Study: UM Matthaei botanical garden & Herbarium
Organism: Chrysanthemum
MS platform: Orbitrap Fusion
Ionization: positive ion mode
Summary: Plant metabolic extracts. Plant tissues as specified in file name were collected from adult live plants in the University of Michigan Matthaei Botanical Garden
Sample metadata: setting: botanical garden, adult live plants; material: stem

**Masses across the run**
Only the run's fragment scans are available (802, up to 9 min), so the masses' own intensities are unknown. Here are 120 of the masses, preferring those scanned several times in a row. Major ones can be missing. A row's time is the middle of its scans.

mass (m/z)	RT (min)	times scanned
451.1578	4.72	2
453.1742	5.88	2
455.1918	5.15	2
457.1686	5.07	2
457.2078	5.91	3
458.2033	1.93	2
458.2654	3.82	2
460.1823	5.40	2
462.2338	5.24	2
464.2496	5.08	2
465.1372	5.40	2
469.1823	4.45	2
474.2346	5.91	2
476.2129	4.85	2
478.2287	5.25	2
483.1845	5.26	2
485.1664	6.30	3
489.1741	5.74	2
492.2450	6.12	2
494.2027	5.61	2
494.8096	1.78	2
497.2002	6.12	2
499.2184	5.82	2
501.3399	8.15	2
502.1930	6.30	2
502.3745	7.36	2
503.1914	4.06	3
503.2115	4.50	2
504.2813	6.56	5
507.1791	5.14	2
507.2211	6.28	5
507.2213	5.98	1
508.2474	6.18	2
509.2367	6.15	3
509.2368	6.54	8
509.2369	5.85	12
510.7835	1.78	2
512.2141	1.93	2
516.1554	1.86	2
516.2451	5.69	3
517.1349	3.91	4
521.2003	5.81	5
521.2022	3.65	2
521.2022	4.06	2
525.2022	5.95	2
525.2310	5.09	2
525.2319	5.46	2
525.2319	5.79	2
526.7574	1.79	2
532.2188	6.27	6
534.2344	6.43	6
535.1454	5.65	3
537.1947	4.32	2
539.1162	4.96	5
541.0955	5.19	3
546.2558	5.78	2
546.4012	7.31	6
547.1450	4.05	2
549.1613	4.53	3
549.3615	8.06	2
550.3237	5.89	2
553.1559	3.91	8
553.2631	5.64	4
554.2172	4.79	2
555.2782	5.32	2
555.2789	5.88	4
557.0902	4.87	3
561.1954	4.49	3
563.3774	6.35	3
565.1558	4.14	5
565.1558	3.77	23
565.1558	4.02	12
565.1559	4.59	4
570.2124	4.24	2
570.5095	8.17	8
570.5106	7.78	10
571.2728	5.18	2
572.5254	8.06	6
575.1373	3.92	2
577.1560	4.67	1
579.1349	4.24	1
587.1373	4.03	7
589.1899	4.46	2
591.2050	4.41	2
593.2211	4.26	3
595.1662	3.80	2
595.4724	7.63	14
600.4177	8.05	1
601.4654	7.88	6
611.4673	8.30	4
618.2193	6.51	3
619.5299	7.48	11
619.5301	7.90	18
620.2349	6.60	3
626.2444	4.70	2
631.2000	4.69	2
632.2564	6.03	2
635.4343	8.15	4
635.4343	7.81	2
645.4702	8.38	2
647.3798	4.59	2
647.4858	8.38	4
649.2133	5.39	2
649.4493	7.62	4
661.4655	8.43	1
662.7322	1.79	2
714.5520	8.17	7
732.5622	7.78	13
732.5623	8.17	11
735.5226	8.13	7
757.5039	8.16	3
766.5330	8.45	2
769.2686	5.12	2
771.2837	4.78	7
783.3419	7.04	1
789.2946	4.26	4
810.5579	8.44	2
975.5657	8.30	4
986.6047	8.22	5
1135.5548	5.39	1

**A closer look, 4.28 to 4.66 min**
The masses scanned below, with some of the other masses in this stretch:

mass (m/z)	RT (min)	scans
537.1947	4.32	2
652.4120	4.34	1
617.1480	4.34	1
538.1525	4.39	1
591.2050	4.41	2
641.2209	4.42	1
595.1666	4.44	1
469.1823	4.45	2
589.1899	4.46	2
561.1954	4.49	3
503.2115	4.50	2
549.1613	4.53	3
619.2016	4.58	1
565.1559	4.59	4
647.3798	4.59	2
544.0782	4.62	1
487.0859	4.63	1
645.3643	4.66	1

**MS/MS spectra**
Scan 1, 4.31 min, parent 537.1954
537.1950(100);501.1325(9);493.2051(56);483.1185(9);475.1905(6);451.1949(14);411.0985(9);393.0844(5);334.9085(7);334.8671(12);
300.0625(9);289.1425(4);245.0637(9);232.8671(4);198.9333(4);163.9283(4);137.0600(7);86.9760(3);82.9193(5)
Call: Best ion formula, uncertain: C24H34NaO12+. This scan alone may not settle the call. Confidence 0.80.
Fragment ions:
537.1950 C24H34NaO12+ (precursor)
493.2051 C23H34NaO10+ (CO2 lost)
451.1949 C21H32NaO9+ (C3H2O3 lost)
245.0637 C8H14NaO7+
137.0600 C8H9O2+

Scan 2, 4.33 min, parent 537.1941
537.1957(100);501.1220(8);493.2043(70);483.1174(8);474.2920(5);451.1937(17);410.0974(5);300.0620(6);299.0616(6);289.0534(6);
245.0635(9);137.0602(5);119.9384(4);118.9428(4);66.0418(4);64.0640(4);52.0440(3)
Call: Best ion formula, uncertain: C24H34NaO12+. Confidence 0.81.
Fragment ions:
537.1957 C24H34NaO12+ (precursor)
493.2043 C23H34NaO10+ (CO2 lost)
451.1937 C21H32NaO9+ (C3H2O3 lost)
299.0616 C9H15O11+
289.0534 C9H14NaO9+
245.0635 C8H14NaO7+
137.0602 C8H9O2+

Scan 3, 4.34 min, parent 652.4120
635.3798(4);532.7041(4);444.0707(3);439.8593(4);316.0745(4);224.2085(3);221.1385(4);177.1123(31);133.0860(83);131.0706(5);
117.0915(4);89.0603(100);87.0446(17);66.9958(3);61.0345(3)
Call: [M+NH4]+ of C28H58O15. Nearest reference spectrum HO-PEG14-OH, C(COCCOCCOCCOCCOCCOCCOCCOCCO)OCCOCCOCCOCCOCCO; the fit is partial, so an isomer is as likely.
Fragment ions:
221.1385 C10H21O5+
177.1123 C8H17O4+
133.0860 C6H13O3+
131.0706 C6H11O3+
117.0915 C6H13O2+
89.0603 C4H9O2+
87.0446 C4H7O2+

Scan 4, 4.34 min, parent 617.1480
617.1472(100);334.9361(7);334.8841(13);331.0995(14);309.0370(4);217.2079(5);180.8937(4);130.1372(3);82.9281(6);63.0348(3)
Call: Tentatively kaempferol-3-O-rutinoside, CC1OC(OCC2OC(Oc3c(-c4ccc(O)cc4)oc4cc(O)cc(O)c4c3=O)C(O)C(O)C2O)C(O)C(O)C1O or a related isomer (C27H30O15, [M+Na]+).

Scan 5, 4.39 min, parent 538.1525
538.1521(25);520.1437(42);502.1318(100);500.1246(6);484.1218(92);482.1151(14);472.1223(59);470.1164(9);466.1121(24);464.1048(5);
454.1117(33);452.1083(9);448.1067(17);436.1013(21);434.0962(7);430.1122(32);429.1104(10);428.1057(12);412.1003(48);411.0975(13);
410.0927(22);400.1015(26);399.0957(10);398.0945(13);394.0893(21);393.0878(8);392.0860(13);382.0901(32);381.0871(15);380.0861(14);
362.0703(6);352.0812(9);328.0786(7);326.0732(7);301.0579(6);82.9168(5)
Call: Neutral losses: H2O to 520.1437, 2 H2O to 502.1318, 3 H2O to 484.1218. Formula candidates: C22H29NNaO13+ 0.73. Top candidate: [M+Na]+ of C22H29NO13. Assuming C22H29NNaO13+: assigned product ions: 520.1437 C22H27NNaO12+, 398.0945 C13H20NO13+, 352.0812 C19H14NO6+, 328.0786 C15H15NNaO6+, 326.0732 C10H16NO11+. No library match.

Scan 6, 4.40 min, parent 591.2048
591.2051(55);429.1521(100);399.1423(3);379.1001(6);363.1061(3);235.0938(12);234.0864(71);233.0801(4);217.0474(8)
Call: C27H36NaO13+; most likely C27H36O13 as [M+Na]+. No structure assigned. Confidence 0.99. Class: Organooxygen compounds.
Chance of each structure for C27H36O13 [M+Na]+:
COc1cc(C(=O)C(CO)Oc2c(OC)cc(CCCO)cc2OC)ccc1OC1OC(CO)C(O)C(O)C1O (in silico) 0.19
none of these 0.81
Fragment ions:
591.2051 C27H36NaO13+ (precursor)
429.1521 C21H26NaO8+
379.1001 C16H20NaO9+
235.0938 C11H16NaO4+
234.0864 C11H15NaO4+•
217.0474 C10H10NaO4+

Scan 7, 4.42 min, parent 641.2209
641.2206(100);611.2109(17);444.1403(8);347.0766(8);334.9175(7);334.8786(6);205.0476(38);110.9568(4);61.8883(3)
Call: C31H38NaO13+; most likely C31H38O13 as [M+Na]+. No structure assigned. Confidence 0.75.
Fragment ions:
641.2206 C31H38NaO13+ (precursor)
611.2109 C30H36NaO12+ (CH2O lost)
347.0766 C17H15O8+
205.0476 C9H10NaO4+

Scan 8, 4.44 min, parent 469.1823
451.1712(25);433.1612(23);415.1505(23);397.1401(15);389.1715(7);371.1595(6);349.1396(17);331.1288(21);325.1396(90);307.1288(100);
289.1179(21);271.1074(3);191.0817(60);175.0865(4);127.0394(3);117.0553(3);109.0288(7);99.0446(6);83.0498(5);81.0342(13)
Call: Best ion formula, uncertain: C21H29N2O10+. Confidence 0.85.
Fragment ions:
451.1712 C21H27N2O9+ (H2O lost)
433.1612 C21H25N2O8+ (2 H2O lost)
415.1505 C21H23N2O7+ (3 H2O lost)
397.1401 C21H21N2O6+
389.1715 C20H25N2O6+ (CH4O4 lost)
371.1595 C20H23N2O5+
349.1396 C17H21N2O6+
331.1288 C17H19N2O5+
325.1396 C15H21N2O6+
307.1288 C15H19N2O5+
289.1179 C15H17N2O4+
191.0817 C10H11N2O2+
109.0288 C6H5O2+
99.0446 C5H7O2+
83.0498 C5H7O+
81.0342 C5H5O+

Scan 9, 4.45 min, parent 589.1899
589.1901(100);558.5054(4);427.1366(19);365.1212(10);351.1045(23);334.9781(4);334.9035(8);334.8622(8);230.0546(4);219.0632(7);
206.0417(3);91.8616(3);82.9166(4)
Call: C27H34NaO13+; most likely C27H34O13 as [M+Na]+. No structure assigned. Confidence 0.95.
Fragment ions:
589.1901 C27H34NaO13+ (precursor)
427.1366 C21H24NaO8+
365.1212 C16H22NaO8+
351.1045 C15H20NaO8+
230.0546 C11H11NaO4+•
219.0632 C10H12NaO4+

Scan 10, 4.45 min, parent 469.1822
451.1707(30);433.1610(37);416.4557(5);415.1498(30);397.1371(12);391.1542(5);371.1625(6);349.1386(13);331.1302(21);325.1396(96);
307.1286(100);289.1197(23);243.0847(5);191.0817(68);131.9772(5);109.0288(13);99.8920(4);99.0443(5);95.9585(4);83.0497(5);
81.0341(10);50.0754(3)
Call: Best ion formula, uncertain: C21H29N2O10+. Confidence 0.85.
Fragment ions:
451.1707 C21H27N2O9+ (H2O lost)
433.1610 C21H25N2O8+ (2 H2O lost)
415.1498 C21H23N2O7+ (3 H2O lost)
397.1371 C18H23NO9+•
371.1625 C20H23N2O5+
349.1386 C17H21N2O6+
331.1302 C17H19N2O5+
325.1396 C15H21N2O6+
307.1286 C15H19N2O5+
289.1197 C15H17N2O4+
191.0817 C10H11N2O2+
109.0288 C6H5O2+
99.0443 C5H7O2+
83.0497 C5H7O+
81.0341 C5H5O+

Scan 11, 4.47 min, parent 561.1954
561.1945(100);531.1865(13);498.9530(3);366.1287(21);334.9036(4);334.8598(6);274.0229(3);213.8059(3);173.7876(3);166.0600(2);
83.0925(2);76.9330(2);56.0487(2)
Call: C26H34NaO12+; most likely C26H34O12 as [M+Na]+. No structure assigned. This scan alone may not settle the call. Confidence 0.88.
Chance of each structure for C26H34O12 [M+Na]+:
COc1cc(C(=O)C(CO)Oc2ccc(CCCOC3OC(CO)C(O)C(O)C3O)cc2OC)ccc1O (in silico) 0.11
none of these 0.89
Fragment ions:
561.1945 C26H34NaO12+ (precursor)
531.1865 C25H32NaO11+ (CH2O lost)
366.1287 C16H23NaO8+•

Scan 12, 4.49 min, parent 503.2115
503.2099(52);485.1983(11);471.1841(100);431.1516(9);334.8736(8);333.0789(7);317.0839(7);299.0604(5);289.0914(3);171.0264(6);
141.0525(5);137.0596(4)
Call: C21H36NaO12+; most likely C21H36O12 as [M+Na]+. No structure assigned. Confidence 0.96.
Fragment ions:
503.2099 C21H36NaO12+ (precursor)
485.1983 C21H34NaO11+ (H2O lost)
471.1841 C20H32NaO11+ (CH4O lost)
431.1516 C17H28NaO11+ (C4H8O lost)
333.0789 C11H18NaO10+
317.0839 C11H18NaO9+
299.0604 C9H15O11+
171.0264 C5H8NaO5+
141.0525 C5H10NaO3+

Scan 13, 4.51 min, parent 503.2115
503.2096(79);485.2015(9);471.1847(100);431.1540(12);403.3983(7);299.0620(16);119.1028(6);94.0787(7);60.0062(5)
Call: C21H36NaO12+; most likely C21H36O12 as [M+Na]+. No structure assigned. This scan alone may not settle the call. Confidence 0.84.
Fragment ions:
503.2096 C21H36NaO12+ (precursor)
485.2015 C21H34NaO11+ (H2O lost)
471.1847 C20H32NaO11+ (CH4O lost)
299.0620 C9H15O11+

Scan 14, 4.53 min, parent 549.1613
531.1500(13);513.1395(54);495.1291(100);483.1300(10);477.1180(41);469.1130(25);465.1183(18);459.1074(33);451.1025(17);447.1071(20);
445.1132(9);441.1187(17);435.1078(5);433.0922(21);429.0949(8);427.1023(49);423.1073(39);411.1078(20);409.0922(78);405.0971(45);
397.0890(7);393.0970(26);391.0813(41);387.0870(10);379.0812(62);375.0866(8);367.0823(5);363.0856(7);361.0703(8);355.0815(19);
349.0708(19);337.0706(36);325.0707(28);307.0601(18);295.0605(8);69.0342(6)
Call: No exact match. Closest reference: Isoschaftoside, O=c1cc(-c2ccc(O)cc2)oc2c(C3OC(CO)C(O)C(O)C3O)c(O)c(C3OCC(O)C(O)C3O)c(O)c12 ([M+H]+ 565.1552), shifted by -15.9949 (-O). Ion C26H29O13+, neutral C26H28O13. The scaffold is a hypothesis.
Fragment ions:
513.1395 C26H25O11+ (2 H2O lost)
495.1291 C26H23O10+ (3 H2O lost)
483.1300 C25H23O10+
477.1180 C26H21O9+
465.1183 C25H21O9+
459.1074 C26H19O8+
451.1025 C24H19O9+
447.1071 C25H19O8+
435.1078 C24H19O8+
433.0922 C24H17O8+
427.1023 C22H19O9+
423.1073 C23H19O8+
411.1078 C22H19O8+
405.0971 C23H17O7+
387.0870 C23H15O6+
367.0823 C20H15O7+
355.0815 C19H15O7+
337.0706 C19H13O6+
325.0707 C18H13O6+
307.0601 C18H11O5+
295.0605 C17H11O5+

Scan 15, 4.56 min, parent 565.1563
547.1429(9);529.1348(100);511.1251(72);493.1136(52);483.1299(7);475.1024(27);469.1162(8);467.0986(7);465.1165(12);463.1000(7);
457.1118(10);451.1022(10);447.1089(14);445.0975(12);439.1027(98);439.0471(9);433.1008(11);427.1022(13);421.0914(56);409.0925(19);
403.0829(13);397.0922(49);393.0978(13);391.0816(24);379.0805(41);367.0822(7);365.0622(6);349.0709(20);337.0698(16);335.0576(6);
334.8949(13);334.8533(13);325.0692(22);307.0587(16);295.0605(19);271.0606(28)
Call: [M+H]+ of C26H28O14: Schaftoside, O=c1cc(-c2ccc(O)cc2)oc2c(C3OCC(O)C(O)C3O)c(O)c(C3OC(CO)C(O)C(O)C3O)c(O)c12, or an isomer much like it. Confidence 0.94.
Chance of each structure for C26H28O14 [M+H]+:
Schaftoside, O=c1cc(-c2ccc(O)cc2)oc2c(C3OCC(O)C(O)C3O)c(O)c(C3OC(CO)C(O)C(O)C3O)c(O)c12 0.12
Isoschaftoside, O=c1cc(-c2ccc(O)cc2)oc2c(C3OC(CO)C(O)C(O)C3O)c(O)c(C3OCC(O)C(O)C3O)c(O)c12 0.09
none of these 0.79
Fragment ions:
547.1429 C26H27O13+ (H2O lost)
529.1348 C26H25O12+ (2 H2O lost)
511.1251 C26H23O11+ (3 H2O lost)
493.1136 C26H21O10+
483.1299 C25H23O10+
475.1024 C26H19O9+
467.0986 C24H19O10+
465.1165 C25H21O9+
457.1118 C23H21O10+
451.1022 C24H19O9+
447.1089 C25H19O8+
445.0975 C18H21O13+
439.1027 C23H19O9+
427.1022 C22H19O9+
421.0914 C23H17O8+
403.0829 C23H15O7+
397.0922 C21H17O8+
367.0822 C20H15O7+
337.0698 C19H13O6+
295.0605 C17H11O5+
271.0606 C15H11O5+

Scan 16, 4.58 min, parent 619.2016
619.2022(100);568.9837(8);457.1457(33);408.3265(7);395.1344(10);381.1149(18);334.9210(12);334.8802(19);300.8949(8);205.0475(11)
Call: Composition C30H35O14+; not identified further. This scan alone may not settle the call.

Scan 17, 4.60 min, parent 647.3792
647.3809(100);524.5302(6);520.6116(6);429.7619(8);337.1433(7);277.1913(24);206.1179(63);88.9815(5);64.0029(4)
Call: Composition C36H55O10+; not identified further. This scan alone may not settle the call.

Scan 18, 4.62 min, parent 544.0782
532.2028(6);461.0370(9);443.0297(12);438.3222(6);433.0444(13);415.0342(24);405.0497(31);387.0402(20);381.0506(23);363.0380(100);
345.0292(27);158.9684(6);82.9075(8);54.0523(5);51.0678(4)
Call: Neutral losses: C5H7NO3 to 415.0342. Formula candidates: C18H26NO14S2+ 0.17. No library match.

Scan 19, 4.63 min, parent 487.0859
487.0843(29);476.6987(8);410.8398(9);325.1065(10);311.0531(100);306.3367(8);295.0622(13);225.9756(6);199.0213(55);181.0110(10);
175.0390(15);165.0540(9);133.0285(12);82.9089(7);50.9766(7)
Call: Likely eriodictoyl-7-O-beta-D-glucopyranosiduronic acid, O=C1CC(c2ccc(O)c(O)c2)Oc2cc(OC3OC(C(=O)O)C(O)C(O)C3O)cc(O)c21 or a close isomer (C21H20O12, [M+Na]+). Confidence 0.82.
Chance of each structure for C21H20O12 [M+Na]+:
eriodictoyl-7-O-beta-D-glucopyranosiduronic acid, O=C1CC(c2ccc(O)c(O)c2)Oc2cc(OC3OC(C(=O)O)C(O)C(O)C3O)cc(O)c21 0.36
O=C1c2c(O)cc(O)cc2OC(c2ccc(O)cc2)C1OC1OC(C(=O)O)C(O)C(O)C1O 0.14
none of these 0.50
Fragment ions:
487.0843 C21H20NaO12+ (precursor)
311.0531 C15H12NaO6+
199.0213 C6H8NaO6+
181.0110 C6H6NaO5+
175.0390 C10H7O3+
165.0540 C9H9O3+
133.0285 C8H5O2+

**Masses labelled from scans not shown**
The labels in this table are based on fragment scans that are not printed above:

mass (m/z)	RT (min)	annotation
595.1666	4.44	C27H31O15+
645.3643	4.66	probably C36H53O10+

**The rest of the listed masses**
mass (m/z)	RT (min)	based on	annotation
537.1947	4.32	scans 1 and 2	tentatively C24H34NaO12+
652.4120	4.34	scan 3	tentatively HO-PEG14-OH or an isomer, C28H58O15 [M+NH4]+, usually a lab contaminant
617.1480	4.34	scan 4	tentatively kaempferol-3-O-rutinoside or an isomer, C27H30O15 [M+Na]+
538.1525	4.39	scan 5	no label
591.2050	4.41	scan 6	probably C27H36O13 [M+Na]+
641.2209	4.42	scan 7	probably C31H38O13 [M+Na]+
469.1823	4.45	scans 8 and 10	tentatively C21H29N2O10+
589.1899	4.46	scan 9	probably C27H34O13 [M+Na]+
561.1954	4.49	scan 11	probably C26H34O12 [M+Na]+
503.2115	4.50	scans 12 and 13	probably C21H36O12 [M+Na]+
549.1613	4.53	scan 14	probably C26H28O13 [M+H]+
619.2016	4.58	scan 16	probably C30H35O14+
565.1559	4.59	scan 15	Schaftoside or an isomer, C26H28O14 [M+H]+
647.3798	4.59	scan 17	probably C36H55O10+
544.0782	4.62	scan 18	no label
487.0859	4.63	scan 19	likely eriodictoyl-7-O-beta-D-glucopyranosiduronic acid or an isomer, C21H20O12 [M+Na]+